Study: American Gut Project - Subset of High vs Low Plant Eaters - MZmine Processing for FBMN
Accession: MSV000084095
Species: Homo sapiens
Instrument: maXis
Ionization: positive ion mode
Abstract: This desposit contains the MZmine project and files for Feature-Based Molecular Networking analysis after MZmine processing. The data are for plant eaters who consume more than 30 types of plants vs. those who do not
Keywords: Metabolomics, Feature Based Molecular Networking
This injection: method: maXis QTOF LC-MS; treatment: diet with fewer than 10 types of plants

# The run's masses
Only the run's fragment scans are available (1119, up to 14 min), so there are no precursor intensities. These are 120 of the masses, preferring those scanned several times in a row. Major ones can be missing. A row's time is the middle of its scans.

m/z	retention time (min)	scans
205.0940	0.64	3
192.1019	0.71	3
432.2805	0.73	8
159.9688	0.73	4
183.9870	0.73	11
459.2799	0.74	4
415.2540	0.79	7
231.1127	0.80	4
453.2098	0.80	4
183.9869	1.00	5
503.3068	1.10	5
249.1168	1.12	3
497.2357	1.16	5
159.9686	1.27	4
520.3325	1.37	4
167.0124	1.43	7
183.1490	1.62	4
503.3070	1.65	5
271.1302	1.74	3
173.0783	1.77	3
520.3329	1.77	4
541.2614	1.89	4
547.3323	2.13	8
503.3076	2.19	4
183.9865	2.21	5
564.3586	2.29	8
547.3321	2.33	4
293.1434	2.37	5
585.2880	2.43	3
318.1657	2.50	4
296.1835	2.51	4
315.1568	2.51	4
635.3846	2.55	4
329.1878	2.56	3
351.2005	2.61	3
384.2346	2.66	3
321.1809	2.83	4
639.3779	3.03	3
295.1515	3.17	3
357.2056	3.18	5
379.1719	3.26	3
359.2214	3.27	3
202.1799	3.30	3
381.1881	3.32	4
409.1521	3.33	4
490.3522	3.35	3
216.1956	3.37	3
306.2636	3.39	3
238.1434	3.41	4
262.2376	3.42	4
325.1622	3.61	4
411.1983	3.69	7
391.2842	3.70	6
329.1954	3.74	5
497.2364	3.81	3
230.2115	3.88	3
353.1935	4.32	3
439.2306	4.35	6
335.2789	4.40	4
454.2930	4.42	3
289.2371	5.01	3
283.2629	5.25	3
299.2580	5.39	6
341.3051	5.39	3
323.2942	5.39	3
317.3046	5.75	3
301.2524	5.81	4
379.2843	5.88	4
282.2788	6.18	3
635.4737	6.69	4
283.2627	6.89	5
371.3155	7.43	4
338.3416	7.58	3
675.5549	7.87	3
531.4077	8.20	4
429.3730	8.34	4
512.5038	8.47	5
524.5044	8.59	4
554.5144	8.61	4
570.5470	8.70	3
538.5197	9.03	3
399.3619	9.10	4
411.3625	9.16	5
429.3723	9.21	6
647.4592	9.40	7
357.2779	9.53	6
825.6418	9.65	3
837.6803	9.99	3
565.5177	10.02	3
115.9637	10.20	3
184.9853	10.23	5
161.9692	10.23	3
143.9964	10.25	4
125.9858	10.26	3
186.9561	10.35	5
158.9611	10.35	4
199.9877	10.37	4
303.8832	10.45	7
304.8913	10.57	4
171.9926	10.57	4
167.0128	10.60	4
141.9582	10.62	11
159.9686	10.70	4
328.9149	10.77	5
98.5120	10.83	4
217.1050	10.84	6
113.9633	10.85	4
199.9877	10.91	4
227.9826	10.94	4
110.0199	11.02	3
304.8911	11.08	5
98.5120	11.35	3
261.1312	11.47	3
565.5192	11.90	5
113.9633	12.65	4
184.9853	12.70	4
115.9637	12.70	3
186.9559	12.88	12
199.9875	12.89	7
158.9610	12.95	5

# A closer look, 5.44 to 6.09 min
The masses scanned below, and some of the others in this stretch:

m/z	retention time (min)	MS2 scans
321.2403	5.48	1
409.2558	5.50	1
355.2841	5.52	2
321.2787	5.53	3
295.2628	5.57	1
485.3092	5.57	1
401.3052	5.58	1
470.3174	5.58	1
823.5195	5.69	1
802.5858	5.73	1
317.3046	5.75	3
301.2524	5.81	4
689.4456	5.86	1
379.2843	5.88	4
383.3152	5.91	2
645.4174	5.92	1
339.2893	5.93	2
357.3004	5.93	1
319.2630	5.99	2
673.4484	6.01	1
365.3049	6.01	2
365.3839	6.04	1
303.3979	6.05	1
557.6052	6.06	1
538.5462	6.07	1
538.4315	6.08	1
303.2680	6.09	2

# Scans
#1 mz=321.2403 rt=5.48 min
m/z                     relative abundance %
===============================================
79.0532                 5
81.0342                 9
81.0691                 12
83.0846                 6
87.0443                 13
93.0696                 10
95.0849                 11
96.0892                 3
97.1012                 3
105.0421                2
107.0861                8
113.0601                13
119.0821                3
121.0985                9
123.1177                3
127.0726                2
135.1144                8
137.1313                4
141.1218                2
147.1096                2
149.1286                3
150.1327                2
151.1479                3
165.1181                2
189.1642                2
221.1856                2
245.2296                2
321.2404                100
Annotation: Best ion formula, uncertain: C18H34NaO3+. This scan alone may not settle the call. Confidence 0.89.
Fragment ions:
79.0532 C6H7+
81.0342 C5H5O+
81.0691 C6H9+
83.0846 C6H11+
87.0443 C4H7O2+
93.0696 C7H9+
95.0849 C7H11+
97.1012 C7H13+
107.0861 C8H11+
113.0601 C6H9O2+
127.0726 C5H12NaO2+ loss of C13H22O
137.1313 C10H17+ loss of C8H17NaO3
151.1479 C11H19+ loss of C7H15NaO3
321.2404 C18H34NaO3+ (precursor)

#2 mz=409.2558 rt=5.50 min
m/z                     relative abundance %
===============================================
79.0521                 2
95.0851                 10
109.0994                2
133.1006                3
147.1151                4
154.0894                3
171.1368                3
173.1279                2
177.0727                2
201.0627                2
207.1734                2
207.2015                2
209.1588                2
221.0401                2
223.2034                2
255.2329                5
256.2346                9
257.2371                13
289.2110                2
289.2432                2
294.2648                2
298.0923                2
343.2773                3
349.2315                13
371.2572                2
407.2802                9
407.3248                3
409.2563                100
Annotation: Best ion formula, uncertain: C21H38NaO6+. This scan alone may not settle the call.

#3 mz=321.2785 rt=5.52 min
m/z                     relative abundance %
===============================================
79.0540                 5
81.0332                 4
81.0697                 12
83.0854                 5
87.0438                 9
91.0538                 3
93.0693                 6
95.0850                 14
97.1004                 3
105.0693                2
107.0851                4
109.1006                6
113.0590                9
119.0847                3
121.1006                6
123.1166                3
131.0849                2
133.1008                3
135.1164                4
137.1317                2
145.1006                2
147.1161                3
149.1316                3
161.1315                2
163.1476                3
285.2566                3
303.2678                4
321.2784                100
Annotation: Composition C21H37O2+; not identified further. Confidence 1.00.
Fragment ions:
79.0540 C6H7+
81.0332 C5H5O+
81.0697 C6H9+
83.0854 C6H11+
87.0438 C4H7O2+
91.0538 C7H7+
93.0693 C7H9+
95.0850 C7H11+
97.1004 C7H13+
105.0693 C8H9+
107.0851 C8H11+
109.1006 C8H13+
113.0590 C6H9O2+
119.0847 C9H11+
121.1006 C9H13+
123.1166 C9H15+ loss of C12H22O2
131.0849 C10H11+
133.1008 C10H13+ loss of C11H24O2
135.1164 C10H15+ loss of C11H22O2
137.1317 C10H17+ loss of C11H20O2
145.1006 C11H13+
147.1161 C11H15+ loss of C10H22O2
149.1316 C11H17+ loss of C10H20O2
161.1315 C12H17+ loss of C9H20O2
163.1476 C12H19+ loss of C9H18O2
285.2566 C21H33+ loss of 2 H2O
303.2678 C21H35O+ loss of H2O
321.2784 C21H37O2+ (precursor)

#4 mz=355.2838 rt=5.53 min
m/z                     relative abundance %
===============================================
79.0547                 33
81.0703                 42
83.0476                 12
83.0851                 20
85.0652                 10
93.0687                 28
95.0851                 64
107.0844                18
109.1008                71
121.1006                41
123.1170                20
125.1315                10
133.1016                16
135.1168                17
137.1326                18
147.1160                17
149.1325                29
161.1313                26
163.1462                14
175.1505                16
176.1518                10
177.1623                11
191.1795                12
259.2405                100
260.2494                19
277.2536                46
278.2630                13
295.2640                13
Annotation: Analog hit: Avocadene 1-acetate | C=CCCCCCCCCCCCC(O)CC(O)COC(C)=O | [M+H]+ | delta +26.0157 | +C2H2. Ion C21H39O4+, neutral C21H38O4. Reads as C2H2 more (two carbons and a double bond). The scaffold is a hypothesis.
Fragment ions:
79.0547 C6H7+
81.0703 C6H9+
83.0851 C6H11+
85.0652 C5H9O+
93.0687 C7H9+
95.0851 C7H11+
107.0844 C8H11+
109.1008 C8H13+
121.1006 C9H13+
123.1170 C9H15+
133.1016 C10H13+
135.1168 C10H15+
137.1326 C10H17+
147.1160 C11H15+
149.1325 C11H17+
161.1313 C12H17+
191.1795 C14H23+ loss of C7H16O4
259.2405 C19H31+
295.2640 C19H35O2+ loss of C2H4O2

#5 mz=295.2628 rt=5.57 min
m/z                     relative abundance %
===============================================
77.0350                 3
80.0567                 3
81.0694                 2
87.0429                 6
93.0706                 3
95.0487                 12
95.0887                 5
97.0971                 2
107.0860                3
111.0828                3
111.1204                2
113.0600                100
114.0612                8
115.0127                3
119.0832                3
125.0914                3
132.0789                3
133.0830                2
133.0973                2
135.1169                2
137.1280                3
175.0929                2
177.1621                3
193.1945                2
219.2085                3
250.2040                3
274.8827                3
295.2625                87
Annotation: Composition C19H35O2+; not identified further. This scan alone may not settle the call. Confidence 0.96.
Fragment ions:
87.0429 C4H7O2+
95.0487 C6H7O+
113.0600 C6H9O2+ loss of C13H26
295.2625 C19H35O2+ (precursor)

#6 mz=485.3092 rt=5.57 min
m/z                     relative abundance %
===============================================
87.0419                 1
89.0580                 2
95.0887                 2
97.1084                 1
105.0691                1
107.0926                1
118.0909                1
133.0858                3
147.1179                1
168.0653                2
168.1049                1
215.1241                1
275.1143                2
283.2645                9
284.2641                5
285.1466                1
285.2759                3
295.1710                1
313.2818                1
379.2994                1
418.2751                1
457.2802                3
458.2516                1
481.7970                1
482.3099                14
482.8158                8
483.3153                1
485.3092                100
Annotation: Low-mass fragments fit 168.0653 C8H10NO3+, 133.0858 C6H13O3+, 105.0691 C8H9+. Commonly read as 133.0858 (polyethylene glycol unit), though other structures fit.

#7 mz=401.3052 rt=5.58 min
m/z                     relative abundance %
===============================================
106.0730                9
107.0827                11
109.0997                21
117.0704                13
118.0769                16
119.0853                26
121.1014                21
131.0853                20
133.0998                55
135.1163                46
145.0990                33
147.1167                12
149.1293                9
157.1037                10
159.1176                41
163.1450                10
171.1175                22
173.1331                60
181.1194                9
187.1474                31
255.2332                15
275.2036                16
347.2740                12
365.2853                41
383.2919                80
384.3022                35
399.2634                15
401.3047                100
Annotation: Composition C26H41O3+; not identified further. Confidence 0.99. Likely class: Steroids and steroid derivatives.
Possible structures for C26H40O3 [M+H]+ (probability):
CC(=O)C12CCCCC1CC1C3CC(C)C4(O)CC(=O)CCC4(C)C3CCC12C 0.07
3-hydroxy-24,25,26,27-tetranortirucall-7-ene-23(21)-lactone, CC1(C)C(O)CCC2(C)C3CCC4(C)C(C5COC(=O)C5)CCC4(C)C3=CCC12 0.03
something else 0.90
Fragment ions:
117.0704 C9H9+
118.0769 C9H10+•
119.0853 C9H11+
121.1014 C9H13+
131.0853 C10H11+
135.1163 C10H15+
147.1167 C11H15+
173.1331 C13H17+
187.1474 C14H19+
347.2740 C26H35+ loss of 3 H2O
383.2919 C26H39O2+ loss of H2O
384.3022 C26H40O2+•
401.3047 C26H41O3+ (precursor)

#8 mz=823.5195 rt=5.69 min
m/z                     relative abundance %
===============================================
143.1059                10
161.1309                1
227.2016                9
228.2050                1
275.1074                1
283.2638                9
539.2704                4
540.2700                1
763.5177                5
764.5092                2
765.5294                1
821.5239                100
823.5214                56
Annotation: Best ion formula, uncertain: C40H80KO14+. This ion alone may not settle the call.

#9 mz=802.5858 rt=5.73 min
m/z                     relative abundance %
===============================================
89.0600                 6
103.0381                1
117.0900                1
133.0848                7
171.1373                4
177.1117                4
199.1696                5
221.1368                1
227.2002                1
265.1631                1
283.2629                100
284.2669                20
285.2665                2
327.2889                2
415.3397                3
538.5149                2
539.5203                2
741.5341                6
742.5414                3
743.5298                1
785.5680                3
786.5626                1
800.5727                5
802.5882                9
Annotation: [M+NH4]+ of C40H80O14; probably CCCCCCCCCCCCCCCC(=O)OCCOCCOCCOCCOCCOCCOCCOCCOCCOCCOCCOCCO or a near isomer. Confidence 0.70. Likely class: Fatty Acyls.
Fragment ions:
89.0600 C4H9O2+
133.0848 C6H13O3+
199.1696 C12H23O2+
283.2629 C18H35O2+
741.5341 C38H77O13+ loss of C2H7NO
802.5882 C40H84NO14+ (precursor)

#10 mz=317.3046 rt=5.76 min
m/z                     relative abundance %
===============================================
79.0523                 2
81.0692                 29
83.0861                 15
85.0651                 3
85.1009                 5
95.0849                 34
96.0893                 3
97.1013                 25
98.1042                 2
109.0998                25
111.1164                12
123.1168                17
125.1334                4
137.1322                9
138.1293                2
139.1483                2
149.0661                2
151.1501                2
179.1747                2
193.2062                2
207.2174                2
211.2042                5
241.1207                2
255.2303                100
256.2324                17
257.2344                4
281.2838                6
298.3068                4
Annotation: Likely formula C19H40O3 ([M+H]+, ion C19H41O3+). Confidence 0.95. Likely class: Fatty Acyls.
Fragment ions:
81.0692 C6H9+
83.0861 C6H11+
85.1009 C6H13+
95.0849 C7H11+
97.1013 C7H13+
111.1164 C8H15+
123.1168 C9H15+
137.1322 C10H17+
255.2303 C16H31O2+
281.2838 C19H37O+ loss of 2 H2O

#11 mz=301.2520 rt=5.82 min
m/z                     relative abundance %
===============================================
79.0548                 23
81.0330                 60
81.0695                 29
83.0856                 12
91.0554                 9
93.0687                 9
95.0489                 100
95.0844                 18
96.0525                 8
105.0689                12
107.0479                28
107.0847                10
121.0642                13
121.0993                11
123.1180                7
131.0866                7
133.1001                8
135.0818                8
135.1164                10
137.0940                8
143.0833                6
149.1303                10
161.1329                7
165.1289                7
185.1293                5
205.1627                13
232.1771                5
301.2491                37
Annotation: Composition C21H33O+; not identified further. Confidence 0.99.
Possible structures (probability):
2-[(1E,8Z,11Z)-heptadeca-1,8,11-trienyl]furan, CCCCCC=CCC=CCCCCCC=Cc1ccco1 as [M+H]+ 0.44
1,4-Epoxy-16-hydroxyheneicos-1,3,12,14-tetraene, CCCCCC(O)C=CC=CCCCCCCCc1ccco1 as [M+H-H2O]+ 0.09
something else 0.47
Fragment ions:
79.0548 C6H7+
81.0330 C5H5O+
81.0695 C6H9+
83.0856 C6H11+
93.0687 C7H9+
95.0489 C6H7O+
95.0844 C7H11+
105.0689 C8H9+ loss of C13H24O
107.0847 C8H11+ loss of C13H22O
121.0642 C8H9O+ loss of C13H24
133.1001 C10H13+ loss of C11H20O
135.1164 C10H15+ loss of C11H18O
161.1329 C12H17+ loss of C9H16O
301.2491 C21H33O+ (precursor)

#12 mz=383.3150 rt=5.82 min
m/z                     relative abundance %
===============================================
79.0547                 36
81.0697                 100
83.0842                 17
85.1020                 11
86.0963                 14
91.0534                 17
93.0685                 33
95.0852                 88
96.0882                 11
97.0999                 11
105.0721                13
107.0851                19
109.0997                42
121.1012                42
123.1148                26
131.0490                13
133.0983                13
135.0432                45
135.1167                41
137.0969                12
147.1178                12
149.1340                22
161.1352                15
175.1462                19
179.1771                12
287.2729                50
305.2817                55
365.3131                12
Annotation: Low-mass fragments fit 135.1167 C10H15+, 121.1012 C9H13+, 107.0851 C8H11+, 95.0852 C7H11+, 91.0534 C7H7+, 86.0963 C5H12N+, 81.0697 C6H9+, 79.0547 C6H7+. Commonly read as 91.0534 (benzyl or tropylium), though other structures fit.

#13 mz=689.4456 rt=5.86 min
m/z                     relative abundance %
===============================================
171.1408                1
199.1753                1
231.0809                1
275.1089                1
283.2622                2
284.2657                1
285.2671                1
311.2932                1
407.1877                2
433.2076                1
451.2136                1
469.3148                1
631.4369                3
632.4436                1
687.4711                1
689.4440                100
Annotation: [M+Na]+ of C34H66O12; probably CCCCCCCCCCCCCCCC(=O)OCCOCCOCCOCCOCCOCCOCCOCCOCC(=O)O or a near isomer. Confidence 0.72.
Fragment ions:
231.0809 C17H11O+
275.1089 C10H20NaO7+
283.2622 C18H35O2+
311.2932 C20H39O2+
407.1877 C16H32NaO10+
451.2136 C18H36NaO11+
469.3148 C24H46NaO7+
689.4440 C34H66NaO12+ (precursor)

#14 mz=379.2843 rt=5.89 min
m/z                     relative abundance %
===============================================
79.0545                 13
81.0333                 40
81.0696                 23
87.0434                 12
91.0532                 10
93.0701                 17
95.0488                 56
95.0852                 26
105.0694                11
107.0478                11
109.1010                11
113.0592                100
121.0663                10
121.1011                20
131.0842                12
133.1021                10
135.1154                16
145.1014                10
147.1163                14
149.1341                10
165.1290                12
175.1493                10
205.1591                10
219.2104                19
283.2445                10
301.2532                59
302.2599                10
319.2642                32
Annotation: [M+H]+ of C23H38O4; a weak lead is Persenone A, CCCCCC=CCC=CCCCCCC=CC(=O)CC(O)COC(C)=O or something close to it. Confidence 0.51.
Fragment ions:
79.0545 C6H7+
81.0333 C5H5O+
81.0696 C6H9+
87.0434 C4H7O2+
91.0532 C7H7+
93.0701 C7H9+
95.0488 C6H7O+
95.0852 C7H11+
105.0694 C8H9+
109.1010 C8H13+
113.0592 C6H9O2+
121.1011 C9H13+
145.1014 C11H13+
147.1163 C11H15+
205.1591 C14H21O+ loss of C9H18O3
219.2104 C16H27+ loss of C7H12O4
301.2532 C21H33O+ loss of C2H6O3
319.2642 C21H35O2+ loss of C2H4O2

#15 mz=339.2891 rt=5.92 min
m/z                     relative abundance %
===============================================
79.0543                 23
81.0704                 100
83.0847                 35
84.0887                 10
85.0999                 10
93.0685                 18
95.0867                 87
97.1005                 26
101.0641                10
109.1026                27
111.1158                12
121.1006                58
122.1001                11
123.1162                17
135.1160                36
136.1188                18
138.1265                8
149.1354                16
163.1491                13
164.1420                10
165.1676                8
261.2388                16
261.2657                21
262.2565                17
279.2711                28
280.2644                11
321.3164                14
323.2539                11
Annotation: Composition C21H39O3+; not identified further. This scan alone may not settle the call.

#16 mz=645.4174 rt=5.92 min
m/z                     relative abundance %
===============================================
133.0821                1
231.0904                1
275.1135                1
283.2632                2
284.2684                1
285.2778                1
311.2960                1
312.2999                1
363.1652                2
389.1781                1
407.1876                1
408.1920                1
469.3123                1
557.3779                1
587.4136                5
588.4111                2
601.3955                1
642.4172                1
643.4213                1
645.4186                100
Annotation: [M+Na]+ of C32H62O11; probably CCCCCCCCCCCCCCCC(=O)OCCOCCOCCOCCOCCOCCOCCOCC(=O)O or a near isomer. Confidence 0.72.
Fragment ions:
275.1135 C12H19O7+
283.2632 C18H35O2+
285.2778 C18H37O2+
363.1652 C16H27O9+
389.1781 C16H30NaO9+
407.1876 C16H32NaO10+
469.3123 C24H46NaO7+ loss of C8H16O4
645.4186 C32H62NaO11+ (precursor)

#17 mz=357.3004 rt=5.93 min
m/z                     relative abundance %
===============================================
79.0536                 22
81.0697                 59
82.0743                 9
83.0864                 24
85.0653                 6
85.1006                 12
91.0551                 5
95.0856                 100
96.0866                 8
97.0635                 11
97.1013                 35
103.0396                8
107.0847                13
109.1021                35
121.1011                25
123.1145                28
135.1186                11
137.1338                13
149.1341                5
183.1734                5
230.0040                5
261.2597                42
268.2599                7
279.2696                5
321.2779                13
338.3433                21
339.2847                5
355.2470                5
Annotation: Likely formula C21H40O4 ([M+H]+, ion C21H41O4+). Confidence 0.89. Likely class: Fatty Acyls.
Fragment ions:
79.0536 C6H7+
81.0697 C6H9+
85.0653 C5H9O+
85.1006 C6H13+
95.0856 C7H11+
97.1013 C7H13+
103.0396 C4H7O3+
107.0847 C8H11+
121.1011 C9H13+
183.1734 C12H23O+ loss of C9H18O3
321.2779 C21H37O2+ loss of 2 H2O

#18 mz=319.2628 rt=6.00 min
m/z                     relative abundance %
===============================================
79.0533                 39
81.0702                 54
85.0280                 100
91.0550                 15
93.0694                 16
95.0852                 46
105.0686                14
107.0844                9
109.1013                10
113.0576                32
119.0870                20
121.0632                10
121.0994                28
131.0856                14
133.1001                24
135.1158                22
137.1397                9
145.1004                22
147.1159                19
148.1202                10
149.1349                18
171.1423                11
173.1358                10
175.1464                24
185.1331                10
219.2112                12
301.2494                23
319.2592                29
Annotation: Composition C21H35O2+; not identified further. Confidence 1.00.
Possible structures for C21H34O2 [M+H]+ (probability):
1-Hydroxy-2,5,12,15-heneicosatetraen-4-one, CCCCCC=CCC=CCCCCCC=CC(=O)C=CCO 0.26
henicosa-12,15,18-triene-2,4-dione, CCC=CCC=CCC=CCCCCCCCC(=O)CC(C)=O 0.05
something else 0.69
Fragment ions:
79.0533 C6H7+
81.0702 C6H9+
85.0280 C4H5O2+
91.0550 C7H7+
93.0694 C7H9+
95.0852 C7H11+
107.0844 C8H11+
109.1013 C8H13+
131.0856 C10H11+ loss of C11H24O2
133.1001 C10H13+ loss of C11H22O2
135.1158 C10H15+ loss of C11H20O2
145.1004 C11H13+ loss of C10H22O2
147.1159 C11H15+ loss of C10H20O2
219.2112 C16H27+ loss of C5H8O2
319.2592 C21H35O2+ (precursor)

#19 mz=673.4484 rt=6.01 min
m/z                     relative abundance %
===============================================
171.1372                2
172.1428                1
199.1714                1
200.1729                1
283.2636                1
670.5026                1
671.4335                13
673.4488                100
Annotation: Likely formula C34H66O11 ([M+Na]+, ion C34H66NaO11+).

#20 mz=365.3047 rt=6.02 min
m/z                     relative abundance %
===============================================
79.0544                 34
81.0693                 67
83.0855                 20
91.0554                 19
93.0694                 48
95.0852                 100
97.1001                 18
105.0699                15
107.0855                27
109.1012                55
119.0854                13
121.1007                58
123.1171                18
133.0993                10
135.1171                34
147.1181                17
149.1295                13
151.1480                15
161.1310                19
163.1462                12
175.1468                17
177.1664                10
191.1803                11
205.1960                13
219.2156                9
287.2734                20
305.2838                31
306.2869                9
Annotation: Composition C23H41O3+; not identified further. Confidence 1.00.
Fragment ions:
79.0544 C6H7+
81.0693 C6H9+
83.0855 C6H11+
93.0694 C7H9+
95.0852 C7H11+
97.1001 C7H13+
105.0699 C8H9+
107.0855 C8H11+
109.1012 C8H13+
119.0854 C9H11+
121.1007 C9H13+
123.1171 C9H15+
135.1171 C10H15+
151.1480 C11H19+
175.1468 C13H19+ loss of C10H22O3
287.2734 C21H35+ loss of C2H6O3
305.2838 C21H37O+ loss of C2H4O2

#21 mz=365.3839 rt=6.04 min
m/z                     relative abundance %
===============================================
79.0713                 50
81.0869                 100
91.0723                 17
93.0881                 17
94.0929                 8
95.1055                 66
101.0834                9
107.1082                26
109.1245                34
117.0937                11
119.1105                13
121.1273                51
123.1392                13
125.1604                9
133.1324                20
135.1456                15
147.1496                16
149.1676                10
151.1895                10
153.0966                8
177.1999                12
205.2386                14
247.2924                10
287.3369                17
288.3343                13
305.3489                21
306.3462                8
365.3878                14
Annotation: Mass differences fit C6H6 to 287.3369. Low-mass fragments fit 147.1496 C7H19N2O+, 133.1324 C6H17N2O+.

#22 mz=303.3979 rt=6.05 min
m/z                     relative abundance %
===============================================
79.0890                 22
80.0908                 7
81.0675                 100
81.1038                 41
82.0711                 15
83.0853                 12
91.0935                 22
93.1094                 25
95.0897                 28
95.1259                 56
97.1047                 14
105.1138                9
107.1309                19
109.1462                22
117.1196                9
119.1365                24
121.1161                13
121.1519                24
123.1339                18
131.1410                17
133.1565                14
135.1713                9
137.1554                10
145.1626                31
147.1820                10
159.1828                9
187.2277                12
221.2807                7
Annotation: Low-mass fragments fit 83.0853 C6H11+.

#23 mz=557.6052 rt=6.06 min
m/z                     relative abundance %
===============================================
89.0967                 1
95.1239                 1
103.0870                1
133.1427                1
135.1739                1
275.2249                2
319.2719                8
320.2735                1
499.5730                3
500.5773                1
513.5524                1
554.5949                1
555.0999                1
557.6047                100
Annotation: Low-mass fragments fit 103.0870 C4H11N2O+, 89.0967 C5H13O+.

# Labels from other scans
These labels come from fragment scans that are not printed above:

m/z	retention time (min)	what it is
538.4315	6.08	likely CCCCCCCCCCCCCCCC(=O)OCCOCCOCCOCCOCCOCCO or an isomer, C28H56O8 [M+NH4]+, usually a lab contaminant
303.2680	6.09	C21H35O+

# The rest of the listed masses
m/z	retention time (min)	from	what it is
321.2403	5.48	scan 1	tentatively C18H34NaO3+
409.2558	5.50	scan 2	tentatively C21H38NaO6+
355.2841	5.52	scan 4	probably C21H38O4 [M+H]+
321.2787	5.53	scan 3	C21H37O2+
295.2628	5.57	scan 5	probably C19H35O2+
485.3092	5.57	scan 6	not assigned
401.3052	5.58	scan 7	C26H41O3+
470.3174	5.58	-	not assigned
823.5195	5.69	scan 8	tentatively C40H80KO14+
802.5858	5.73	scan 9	likely CCCCCCCCCCCCCCCC(=O)OCCOCCOCCOCCOCCOCCOCCOCCOCCOCCOCCOCCO or an isomer, C40H80O14 [M+NH4]+, usually a lab contaminant
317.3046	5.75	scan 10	probably C19H40O3 [M+H]+
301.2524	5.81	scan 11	C21H33O+
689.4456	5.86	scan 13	likely CCCCCCCCCCCCCCCC(=O)OCCOCCOCCOCCOCCOCCOCCOCCOCC(=O)O or an isomer, C34H66O12 [M+Na]+, usually a lab contaminant
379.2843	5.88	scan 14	tentatively Persenone A or an isomer, C23H38O4 [M+H]+
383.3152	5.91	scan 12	not assigned
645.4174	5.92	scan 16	likely CCCCCCCCCCCCCCCC(=O)OCCOCCOCCOCCOCCOCCOCCOCC(=O)O or an isomer, C32H62O11 [M+Na]+, usually a lab contaminant
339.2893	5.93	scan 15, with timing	probably [M+H-H2O]+ of the molecule that gives 357.3004 (C21H40O4)
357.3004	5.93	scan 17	probably C21H40O4 [M+H]+
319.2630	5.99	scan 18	C21H35O2+
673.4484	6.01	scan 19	probably C34H66O11 [M+Na]+
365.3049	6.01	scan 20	C23H41O3+
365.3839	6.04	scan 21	not assigned
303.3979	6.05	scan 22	not assigned
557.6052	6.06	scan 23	not assigned
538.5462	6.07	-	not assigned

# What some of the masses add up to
- At 5.93 min, 2 masses probably come from one molecule, C21H40O4: 357.3004 [M+H]+ and 339.2893 [M+H-H2O]+.